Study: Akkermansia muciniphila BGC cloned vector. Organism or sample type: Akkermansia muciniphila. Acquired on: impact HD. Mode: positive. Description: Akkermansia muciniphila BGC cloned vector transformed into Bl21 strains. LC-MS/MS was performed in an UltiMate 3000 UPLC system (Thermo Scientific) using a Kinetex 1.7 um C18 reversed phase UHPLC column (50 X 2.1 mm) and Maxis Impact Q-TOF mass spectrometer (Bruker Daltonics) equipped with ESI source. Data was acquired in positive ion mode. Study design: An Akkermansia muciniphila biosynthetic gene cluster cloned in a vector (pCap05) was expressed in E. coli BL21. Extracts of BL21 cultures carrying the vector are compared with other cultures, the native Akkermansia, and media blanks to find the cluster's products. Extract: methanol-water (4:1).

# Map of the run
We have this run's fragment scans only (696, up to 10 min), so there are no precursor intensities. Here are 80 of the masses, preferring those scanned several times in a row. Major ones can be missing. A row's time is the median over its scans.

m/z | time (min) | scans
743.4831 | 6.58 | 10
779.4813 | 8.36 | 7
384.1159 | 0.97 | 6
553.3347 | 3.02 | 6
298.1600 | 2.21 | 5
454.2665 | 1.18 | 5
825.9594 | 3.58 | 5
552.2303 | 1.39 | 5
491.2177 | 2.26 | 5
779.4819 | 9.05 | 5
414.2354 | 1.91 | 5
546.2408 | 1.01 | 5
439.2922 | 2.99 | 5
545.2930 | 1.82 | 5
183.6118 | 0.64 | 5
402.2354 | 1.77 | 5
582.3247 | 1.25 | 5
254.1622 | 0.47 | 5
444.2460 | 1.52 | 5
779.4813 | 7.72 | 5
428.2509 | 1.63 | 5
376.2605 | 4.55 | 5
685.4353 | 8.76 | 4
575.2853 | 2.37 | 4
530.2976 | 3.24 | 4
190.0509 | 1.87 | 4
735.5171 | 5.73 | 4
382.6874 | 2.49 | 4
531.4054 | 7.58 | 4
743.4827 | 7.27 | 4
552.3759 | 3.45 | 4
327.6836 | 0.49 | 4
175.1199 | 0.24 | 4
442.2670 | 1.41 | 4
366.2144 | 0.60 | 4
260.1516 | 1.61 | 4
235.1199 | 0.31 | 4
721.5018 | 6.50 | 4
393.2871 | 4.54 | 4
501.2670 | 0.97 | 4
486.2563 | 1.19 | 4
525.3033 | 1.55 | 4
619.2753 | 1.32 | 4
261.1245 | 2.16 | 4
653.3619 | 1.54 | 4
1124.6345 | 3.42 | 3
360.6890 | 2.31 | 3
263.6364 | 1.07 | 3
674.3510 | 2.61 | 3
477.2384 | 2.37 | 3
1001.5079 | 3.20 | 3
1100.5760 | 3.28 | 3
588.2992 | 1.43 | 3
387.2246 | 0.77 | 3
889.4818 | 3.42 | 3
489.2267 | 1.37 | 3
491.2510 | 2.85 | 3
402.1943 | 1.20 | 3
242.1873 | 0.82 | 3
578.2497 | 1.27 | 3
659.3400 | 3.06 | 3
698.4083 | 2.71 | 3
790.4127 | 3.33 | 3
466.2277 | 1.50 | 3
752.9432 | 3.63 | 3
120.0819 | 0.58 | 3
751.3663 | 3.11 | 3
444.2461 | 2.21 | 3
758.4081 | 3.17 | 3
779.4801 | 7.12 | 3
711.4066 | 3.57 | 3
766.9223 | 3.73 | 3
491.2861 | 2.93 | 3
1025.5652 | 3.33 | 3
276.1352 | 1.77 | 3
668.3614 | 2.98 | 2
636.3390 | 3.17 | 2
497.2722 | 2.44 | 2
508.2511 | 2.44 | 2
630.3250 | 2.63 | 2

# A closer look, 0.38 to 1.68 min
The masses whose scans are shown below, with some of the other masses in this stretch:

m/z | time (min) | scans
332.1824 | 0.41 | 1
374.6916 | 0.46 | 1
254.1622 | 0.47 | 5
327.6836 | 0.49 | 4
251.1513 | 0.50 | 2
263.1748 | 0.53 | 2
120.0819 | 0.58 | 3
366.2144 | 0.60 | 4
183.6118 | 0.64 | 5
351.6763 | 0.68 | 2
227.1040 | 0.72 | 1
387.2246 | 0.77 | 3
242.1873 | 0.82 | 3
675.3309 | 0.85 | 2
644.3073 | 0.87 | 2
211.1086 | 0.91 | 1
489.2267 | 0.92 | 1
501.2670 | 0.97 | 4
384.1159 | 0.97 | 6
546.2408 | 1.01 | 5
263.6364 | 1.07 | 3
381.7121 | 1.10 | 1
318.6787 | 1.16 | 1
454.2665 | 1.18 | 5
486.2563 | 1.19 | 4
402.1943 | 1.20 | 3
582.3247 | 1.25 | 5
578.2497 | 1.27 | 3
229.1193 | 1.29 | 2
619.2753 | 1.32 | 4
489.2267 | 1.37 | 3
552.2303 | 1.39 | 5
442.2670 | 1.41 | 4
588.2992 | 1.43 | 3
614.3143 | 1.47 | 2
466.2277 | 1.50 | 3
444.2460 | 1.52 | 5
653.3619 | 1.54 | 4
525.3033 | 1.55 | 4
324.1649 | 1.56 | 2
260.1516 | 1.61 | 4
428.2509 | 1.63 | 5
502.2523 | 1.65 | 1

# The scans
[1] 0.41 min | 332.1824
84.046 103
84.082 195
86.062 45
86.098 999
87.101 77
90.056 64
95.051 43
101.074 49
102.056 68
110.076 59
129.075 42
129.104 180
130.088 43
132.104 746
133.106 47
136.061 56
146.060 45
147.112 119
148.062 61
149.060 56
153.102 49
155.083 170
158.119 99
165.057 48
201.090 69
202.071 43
C14H26N3O6+; most likely C14H25N3O6 as [M+H]+. No structure assigned. Confidence 0.80.
Fragment ions:
- 202.071: C8H12NO5+
- 201.090: C8H13N2O4+
- 165.057: C9H9O3+
- 158.119: C8H16NO2+
- 155.083: C7H11N2O2+
- 148.062: C5H10NO4+
- 146.060: C9H8NO+
- 136.061: C4H10NO4+
- 132.104: C6H14NO2+
- 130.088: C6H12NO2+
- 129.104: C6H13N2O+
- 102.056: C4H8NO2+
- 95.051: C6H7O+
- 90.056: C3H8NO2+
- 84.082: C5H10N+
- 84.046: C4H6NO+

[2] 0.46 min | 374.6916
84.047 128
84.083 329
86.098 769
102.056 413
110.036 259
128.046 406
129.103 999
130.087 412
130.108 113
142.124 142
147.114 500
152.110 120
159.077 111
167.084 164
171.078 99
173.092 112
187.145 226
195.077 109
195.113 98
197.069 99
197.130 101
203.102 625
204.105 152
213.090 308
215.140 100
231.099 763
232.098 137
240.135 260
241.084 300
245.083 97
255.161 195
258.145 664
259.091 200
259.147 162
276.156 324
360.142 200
By mass alone: 102.056 C4H8NO2+, 86.098 C5H12N+.

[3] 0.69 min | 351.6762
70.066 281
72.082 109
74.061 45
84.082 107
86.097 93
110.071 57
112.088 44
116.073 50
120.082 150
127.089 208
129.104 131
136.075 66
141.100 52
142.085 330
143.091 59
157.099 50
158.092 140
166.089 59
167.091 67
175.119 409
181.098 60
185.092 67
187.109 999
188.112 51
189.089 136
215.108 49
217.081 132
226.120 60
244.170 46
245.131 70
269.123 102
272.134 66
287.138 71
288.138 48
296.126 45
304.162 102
By mass alone: 120.082 C8H10N+, 116.073 C5H10NO2+, 86.097 C5H12N+, 84.082 C5H10N+, 72.082 C4H10N+, 70.066 C4H8N+.

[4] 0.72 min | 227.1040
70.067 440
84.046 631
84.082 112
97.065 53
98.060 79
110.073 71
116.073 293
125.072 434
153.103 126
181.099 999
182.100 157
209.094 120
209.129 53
[M+H]+ of C10H14N2O4; a weak lead is Cyclo(Pro-Glu), O=C(O)CCC1NC(=O)C2CCCN2C1=O or something close to it. Confidence 0.53. Likely class: Carboxylic acids and derivatives.
Fragment ions:
- 209.094: C10H13N2O3+ (loss of H2O)
- 181.099: C9H13N2O2+ (loss of CH2O2)
- 153.103: C8H13N2O+ (loss of C2H2O3)
- 125.072: C6H9N2O+
- 116.073: C5H10NO2+
- 98.060: C5H8NO+
- 97.065: C6H9O+
- 84.082: C5H10N+
- 84.046: C4H6NO+
- 70.067: C4H8N+

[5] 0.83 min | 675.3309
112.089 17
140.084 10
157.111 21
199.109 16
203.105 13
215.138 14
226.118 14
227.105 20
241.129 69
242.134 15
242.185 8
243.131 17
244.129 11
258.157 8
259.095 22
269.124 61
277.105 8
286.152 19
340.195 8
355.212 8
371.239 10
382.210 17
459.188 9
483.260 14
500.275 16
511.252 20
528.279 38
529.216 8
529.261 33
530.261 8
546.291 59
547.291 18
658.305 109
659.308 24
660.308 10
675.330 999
C27H47N8O12+; most likely C27H46N8O12 as [M+H]+. No structure assigned. Confidence 0.86.
Structure candidates for C27H46N8O12 [M+H]+, most likely first:
- CC(C)CC(NC(=O)C(CCC(=O)O)NC(=O)C(N)CCCN=C(N)N)C(=O)NC(CCC(=O)O)C(=O)NC(CCC(=O)O)C(=O)O, p=16%
- CCC(C)C(NC(=O)C(CCC(=O)O)NC(=O)C(N)CCCNC(=N)N)C(=O)NC(CCC(=O)O)C(=O)NC(CCC(=O)O)C(=O)O (in silico), p=5%
- not listed, p=79%
Fragment ions:
- 675.330: C27H47N8O12+ (precursor)
- 658.305: C27H44N7O12+ (loss of NH3)
- 546.291: C22H40N7O9+
- 529.216: C22H33N4O11+
- 258.157: C10H20N5O3+
- 244.129: C5H18N5O6+
- 199.109: C9H15N2O3+

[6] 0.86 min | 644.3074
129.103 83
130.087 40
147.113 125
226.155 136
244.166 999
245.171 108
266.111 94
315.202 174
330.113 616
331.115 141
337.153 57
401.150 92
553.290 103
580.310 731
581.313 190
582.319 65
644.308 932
Tentative composition C27H46N7O9S+. Confidence 0.68.
Fragment ions:
- 644.308: C27H46N7O9S+ (precursor)
- 130.087: C6H12NO2+
- 129.103: C6H13N2O+

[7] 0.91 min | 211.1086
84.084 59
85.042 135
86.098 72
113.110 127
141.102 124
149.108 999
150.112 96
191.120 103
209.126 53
C10H15N2O3+; most likely C10H14N2O3 as [M+H]+. No structure assigned. Confidence 0.74.
Fragment ions:
- 149.108: C9H13N2+ (loss of CH2O3)
- 86.098: C5H12N+

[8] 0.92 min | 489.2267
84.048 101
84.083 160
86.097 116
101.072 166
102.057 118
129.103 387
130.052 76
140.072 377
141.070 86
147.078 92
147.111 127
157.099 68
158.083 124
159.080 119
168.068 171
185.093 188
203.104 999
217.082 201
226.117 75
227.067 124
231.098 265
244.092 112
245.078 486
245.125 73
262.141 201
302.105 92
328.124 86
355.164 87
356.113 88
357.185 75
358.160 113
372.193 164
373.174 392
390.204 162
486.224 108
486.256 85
By mass alone: 102.057 C4H8NO2+, 101.072 C4H9N2O+, 86.097 C5H12N+.

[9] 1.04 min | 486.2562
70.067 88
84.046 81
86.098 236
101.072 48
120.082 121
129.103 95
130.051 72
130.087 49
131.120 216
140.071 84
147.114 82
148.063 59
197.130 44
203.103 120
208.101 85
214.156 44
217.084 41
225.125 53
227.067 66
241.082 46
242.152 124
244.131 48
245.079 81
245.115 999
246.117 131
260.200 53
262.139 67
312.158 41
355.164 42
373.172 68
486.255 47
Tentative composition C21H36N5O8+. A better scan would help confirm this. Confidence 0.73.
Fragment ions:
- 486.255: C21H36N5O8+ (precursor)
- 373.172: C15H25N4O7+
- 355.164: C15H23N4O6+
- 312.158: C14H22N3O5+
- 262.139: C10H20N3O5+
- 245.115: C10H17N2O5+
- 245.079: C9H13N2O6+
- 244.131: C10H18N3O4+
- 242.152: C11H20N3O3+
- 225.125: C11H17N2O3+
- 217.084: C8H13N2O5+
- 214.156: C10H20N3O2+
- 197.130: C10H17N2O2+
- 147.114: C6H15N2O2+
- 140.071: C7H10NO2+
- 131.120: C6H15N2O+
- 130.087: C6H12NO2+
- 130.051: C5H8NO3+
- 129.103: C6H13N2O+
- 120.082: C8H10N+
- 101.072: C4H9N2O+
- 86.098: C5H12N+
- 84.046: C4H6NO+

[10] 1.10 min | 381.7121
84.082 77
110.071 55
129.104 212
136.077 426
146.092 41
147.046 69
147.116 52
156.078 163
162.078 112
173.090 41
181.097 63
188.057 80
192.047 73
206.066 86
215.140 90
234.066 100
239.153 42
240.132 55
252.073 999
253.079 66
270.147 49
By mass alone: 129.104 C6H13N2O+, 84.082 C5H10N+.

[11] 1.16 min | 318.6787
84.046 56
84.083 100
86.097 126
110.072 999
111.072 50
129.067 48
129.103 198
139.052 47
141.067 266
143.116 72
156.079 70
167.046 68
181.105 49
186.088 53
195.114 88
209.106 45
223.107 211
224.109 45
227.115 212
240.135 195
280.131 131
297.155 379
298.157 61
By mass alone: 86.097 C5H12N+, 84.046 C4H6NO+.

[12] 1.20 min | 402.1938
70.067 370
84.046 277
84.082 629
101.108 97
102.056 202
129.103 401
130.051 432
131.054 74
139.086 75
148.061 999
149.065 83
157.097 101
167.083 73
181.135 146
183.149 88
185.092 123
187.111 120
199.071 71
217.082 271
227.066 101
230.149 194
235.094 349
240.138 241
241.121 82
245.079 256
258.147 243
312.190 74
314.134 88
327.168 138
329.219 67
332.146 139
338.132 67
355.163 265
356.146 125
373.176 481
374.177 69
By mass alone: 130.051 C5H8NO3+, 102.056 C4H8NO2+, 101.108 C5H13N2+, 84.082 C5H10N+, 84.046 C4H6NO+.

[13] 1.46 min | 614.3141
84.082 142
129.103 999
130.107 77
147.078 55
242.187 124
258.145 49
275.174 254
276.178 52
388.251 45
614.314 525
Tentative composition C26H44N7O10+. Confidence 0.77.
Fragment ions:
- 614.314: C26H44N7O10+ (precursor)
- 275.174: C11H23N4O4+
- 242.187: C12H24N3O2+
- 147.078: C5H11N2O3+
- 129.103: C6H13N2O+
- 84.082: C5H10N+

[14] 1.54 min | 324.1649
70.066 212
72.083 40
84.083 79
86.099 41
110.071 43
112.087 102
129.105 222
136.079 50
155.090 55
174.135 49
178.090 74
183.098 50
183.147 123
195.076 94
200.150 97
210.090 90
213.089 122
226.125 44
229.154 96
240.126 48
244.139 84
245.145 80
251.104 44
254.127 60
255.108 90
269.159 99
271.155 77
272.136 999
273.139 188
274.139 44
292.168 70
Losses from the precursor: C2H8NO4P to 183.147. By mass alone: 70.066 C4H8N+.

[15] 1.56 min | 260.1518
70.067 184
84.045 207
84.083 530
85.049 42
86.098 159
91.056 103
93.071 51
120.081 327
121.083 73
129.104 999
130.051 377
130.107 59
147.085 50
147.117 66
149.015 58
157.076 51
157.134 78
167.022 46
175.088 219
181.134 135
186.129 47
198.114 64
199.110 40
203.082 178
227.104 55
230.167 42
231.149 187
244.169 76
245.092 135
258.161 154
Tentative composition C12H22NO5+. This spectrum alone may not be enough to confirm it. Much of the strong signal is not assigned to this ion.

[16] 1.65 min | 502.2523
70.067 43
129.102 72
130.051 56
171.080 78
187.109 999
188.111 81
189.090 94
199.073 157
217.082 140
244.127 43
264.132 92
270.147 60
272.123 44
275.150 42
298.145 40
C21H36N5O9+; most likely C21H35N5O9 as [M+H]+. No structure assigned. A better scan would help confirm this. Confidence 0.74.
Fragment ions:
- 298.145: C18H20NO3+
- 272.123: C6H18N5O7+
- 270.147: C12H20N3O4+
- 264.132: C8H18N5O5+
- 244.127: C5H18N5O6+
- 199.073: C8H11N2O4+
- 189.090: C7H13N2O4+
- 187.109: C8H15N2O3+
- 130.051: C5H8NO3+
- 129.102: C6H13N2O+

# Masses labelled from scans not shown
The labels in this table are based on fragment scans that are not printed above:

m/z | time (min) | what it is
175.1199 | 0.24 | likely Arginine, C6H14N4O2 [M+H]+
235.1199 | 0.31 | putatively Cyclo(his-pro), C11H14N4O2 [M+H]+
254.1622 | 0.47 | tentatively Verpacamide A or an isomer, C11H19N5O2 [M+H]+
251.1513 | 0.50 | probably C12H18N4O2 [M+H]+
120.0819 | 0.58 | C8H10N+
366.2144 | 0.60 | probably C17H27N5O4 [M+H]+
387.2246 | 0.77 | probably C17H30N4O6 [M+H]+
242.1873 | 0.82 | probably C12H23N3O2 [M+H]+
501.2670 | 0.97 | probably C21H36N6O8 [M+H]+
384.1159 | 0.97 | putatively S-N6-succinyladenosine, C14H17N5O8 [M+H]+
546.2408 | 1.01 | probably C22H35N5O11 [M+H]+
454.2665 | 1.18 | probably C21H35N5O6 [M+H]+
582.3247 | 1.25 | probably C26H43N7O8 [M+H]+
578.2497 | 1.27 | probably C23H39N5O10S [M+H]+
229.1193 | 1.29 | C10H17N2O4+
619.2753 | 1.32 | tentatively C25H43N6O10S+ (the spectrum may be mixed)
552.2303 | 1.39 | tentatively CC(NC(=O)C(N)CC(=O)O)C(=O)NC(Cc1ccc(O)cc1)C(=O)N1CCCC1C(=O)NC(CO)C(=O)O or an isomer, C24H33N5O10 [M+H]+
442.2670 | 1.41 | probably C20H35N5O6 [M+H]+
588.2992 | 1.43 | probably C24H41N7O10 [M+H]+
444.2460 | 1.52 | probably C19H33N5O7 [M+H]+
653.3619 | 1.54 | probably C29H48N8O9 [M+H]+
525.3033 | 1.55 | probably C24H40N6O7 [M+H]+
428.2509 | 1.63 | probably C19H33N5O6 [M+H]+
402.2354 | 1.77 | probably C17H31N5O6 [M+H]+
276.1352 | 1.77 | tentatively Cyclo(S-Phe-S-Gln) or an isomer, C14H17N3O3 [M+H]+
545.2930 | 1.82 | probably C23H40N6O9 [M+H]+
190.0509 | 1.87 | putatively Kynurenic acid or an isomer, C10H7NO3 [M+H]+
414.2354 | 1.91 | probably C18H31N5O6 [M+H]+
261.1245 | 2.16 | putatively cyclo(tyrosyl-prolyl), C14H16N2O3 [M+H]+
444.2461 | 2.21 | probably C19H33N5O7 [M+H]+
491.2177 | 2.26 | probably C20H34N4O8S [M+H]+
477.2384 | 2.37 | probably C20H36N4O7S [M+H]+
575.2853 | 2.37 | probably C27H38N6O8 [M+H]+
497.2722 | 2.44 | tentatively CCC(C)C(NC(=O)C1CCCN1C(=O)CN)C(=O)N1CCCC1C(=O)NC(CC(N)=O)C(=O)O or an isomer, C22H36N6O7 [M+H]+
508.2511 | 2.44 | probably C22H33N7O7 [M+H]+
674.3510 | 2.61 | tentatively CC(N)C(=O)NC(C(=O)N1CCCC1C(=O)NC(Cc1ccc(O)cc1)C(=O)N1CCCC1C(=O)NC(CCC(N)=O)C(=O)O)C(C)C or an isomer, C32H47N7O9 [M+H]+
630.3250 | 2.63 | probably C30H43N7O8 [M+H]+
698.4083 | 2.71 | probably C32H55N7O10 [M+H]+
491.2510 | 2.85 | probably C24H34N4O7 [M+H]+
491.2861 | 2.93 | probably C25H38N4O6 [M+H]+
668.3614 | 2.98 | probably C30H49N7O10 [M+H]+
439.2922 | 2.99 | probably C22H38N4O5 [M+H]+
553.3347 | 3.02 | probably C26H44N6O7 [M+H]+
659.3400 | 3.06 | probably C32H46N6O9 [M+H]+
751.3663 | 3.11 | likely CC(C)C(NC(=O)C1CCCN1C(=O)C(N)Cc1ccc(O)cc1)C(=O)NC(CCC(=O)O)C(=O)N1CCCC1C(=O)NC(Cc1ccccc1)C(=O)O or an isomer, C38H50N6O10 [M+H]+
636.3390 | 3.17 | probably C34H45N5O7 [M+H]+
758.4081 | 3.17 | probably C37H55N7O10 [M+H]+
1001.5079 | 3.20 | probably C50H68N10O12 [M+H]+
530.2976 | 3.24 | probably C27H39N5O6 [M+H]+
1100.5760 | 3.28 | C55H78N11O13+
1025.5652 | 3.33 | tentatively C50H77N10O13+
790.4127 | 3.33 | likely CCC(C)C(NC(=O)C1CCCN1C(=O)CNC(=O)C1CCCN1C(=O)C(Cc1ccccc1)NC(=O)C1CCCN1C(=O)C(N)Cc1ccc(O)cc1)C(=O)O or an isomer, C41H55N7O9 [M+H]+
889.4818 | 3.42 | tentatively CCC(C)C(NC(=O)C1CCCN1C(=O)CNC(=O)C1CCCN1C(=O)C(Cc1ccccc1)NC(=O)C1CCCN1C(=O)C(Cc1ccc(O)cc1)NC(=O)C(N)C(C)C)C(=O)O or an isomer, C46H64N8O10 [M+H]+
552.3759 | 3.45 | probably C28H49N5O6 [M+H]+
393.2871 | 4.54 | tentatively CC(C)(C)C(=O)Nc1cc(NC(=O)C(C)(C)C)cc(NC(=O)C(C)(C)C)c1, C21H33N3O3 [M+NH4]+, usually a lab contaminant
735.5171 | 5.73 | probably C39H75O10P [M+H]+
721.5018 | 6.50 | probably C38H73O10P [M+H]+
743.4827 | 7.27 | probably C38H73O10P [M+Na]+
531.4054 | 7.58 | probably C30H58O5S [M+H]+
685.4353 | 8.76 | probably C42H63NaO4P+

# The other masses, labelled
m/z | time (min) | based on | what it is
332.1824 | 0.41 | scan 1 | probably C14H25N3O6 [M+H]+
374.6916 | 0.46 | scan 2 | not assigned
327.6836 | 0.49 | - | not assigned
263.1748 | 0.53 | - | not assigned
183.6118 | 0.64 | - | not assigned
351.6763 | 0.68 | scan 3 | not assigned
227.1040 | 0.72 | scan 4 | tentatively Cyclo(Pro-Glu) or an isomer, C10H14N2O4 [M+H]+
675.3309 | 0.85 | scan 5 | probably C27H46N8O12 [M+H]+
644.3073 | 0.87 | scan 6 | tentatively C27H46N7O9S+
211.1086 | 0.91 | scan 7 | probably C10H14N2O3 [M+H]+
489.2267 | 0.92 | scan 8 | not assigned
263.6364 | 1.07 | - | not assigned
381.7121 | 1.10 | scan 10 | not assigned
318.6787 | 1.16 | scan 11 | not assigned
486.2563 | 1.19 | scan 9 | tentatively C21H36N5O8+
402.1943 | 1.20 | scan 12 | not assigned
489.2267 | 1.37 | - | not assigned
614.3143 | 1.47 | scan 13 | tentatively C26H44N7O10+
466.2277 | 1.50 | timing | probably [M+Na]+ of the molecule that gives 444.2460 (C19H33N5O7)
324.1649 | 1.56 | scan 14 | not assigned
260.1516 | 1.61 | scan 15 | tentatively C12H22NO5+ (the spectrum may be mixed)
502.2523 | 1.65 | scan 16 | probably C21H35N5O9 [M+H]+
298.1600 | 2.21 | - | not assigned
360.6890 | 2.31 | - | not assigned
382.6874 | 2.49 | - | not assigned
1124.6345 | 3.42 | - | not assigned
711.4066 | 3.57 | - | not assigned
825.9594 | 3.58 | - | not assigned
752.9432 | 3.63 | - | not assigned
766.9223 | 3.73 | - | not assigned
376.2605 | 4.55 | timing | probably [M+H]+ of the molecule that gives 393.2871 (C21H33N3O3), usually a lab contaminant
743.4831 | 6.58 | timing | probably [M+Na]+ of the molecule that gives 721.5018 (C38H73O10P)
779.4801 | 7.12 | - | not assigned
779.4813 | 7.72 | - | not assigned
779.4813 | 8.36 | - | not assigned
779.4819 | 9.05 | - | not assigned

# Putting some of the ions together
- At 1.52 min, 2 masses probably come from one molecule, C19H33N5O7: 444.2460 [M+H]+ and 466.2277 [M+Na]+.
- At 4.54 min, 2 masses probably come from one molecule, tentatively CC(C)(C)C(=O)Nc1cc(NC(=O)C(C)(C)C)cc(NC(=O)C(C)(C)C)c1 (C21H33N3O3), usually a lab contaminant: 393.2871 [M+NH4]+ and 376.2605 [M+H]+.
- At 6.50 min, 2 masses probably come from one molecule, C38H73O10P: 721.5018 [M+H]+ and 743.4831 [M+Na]+.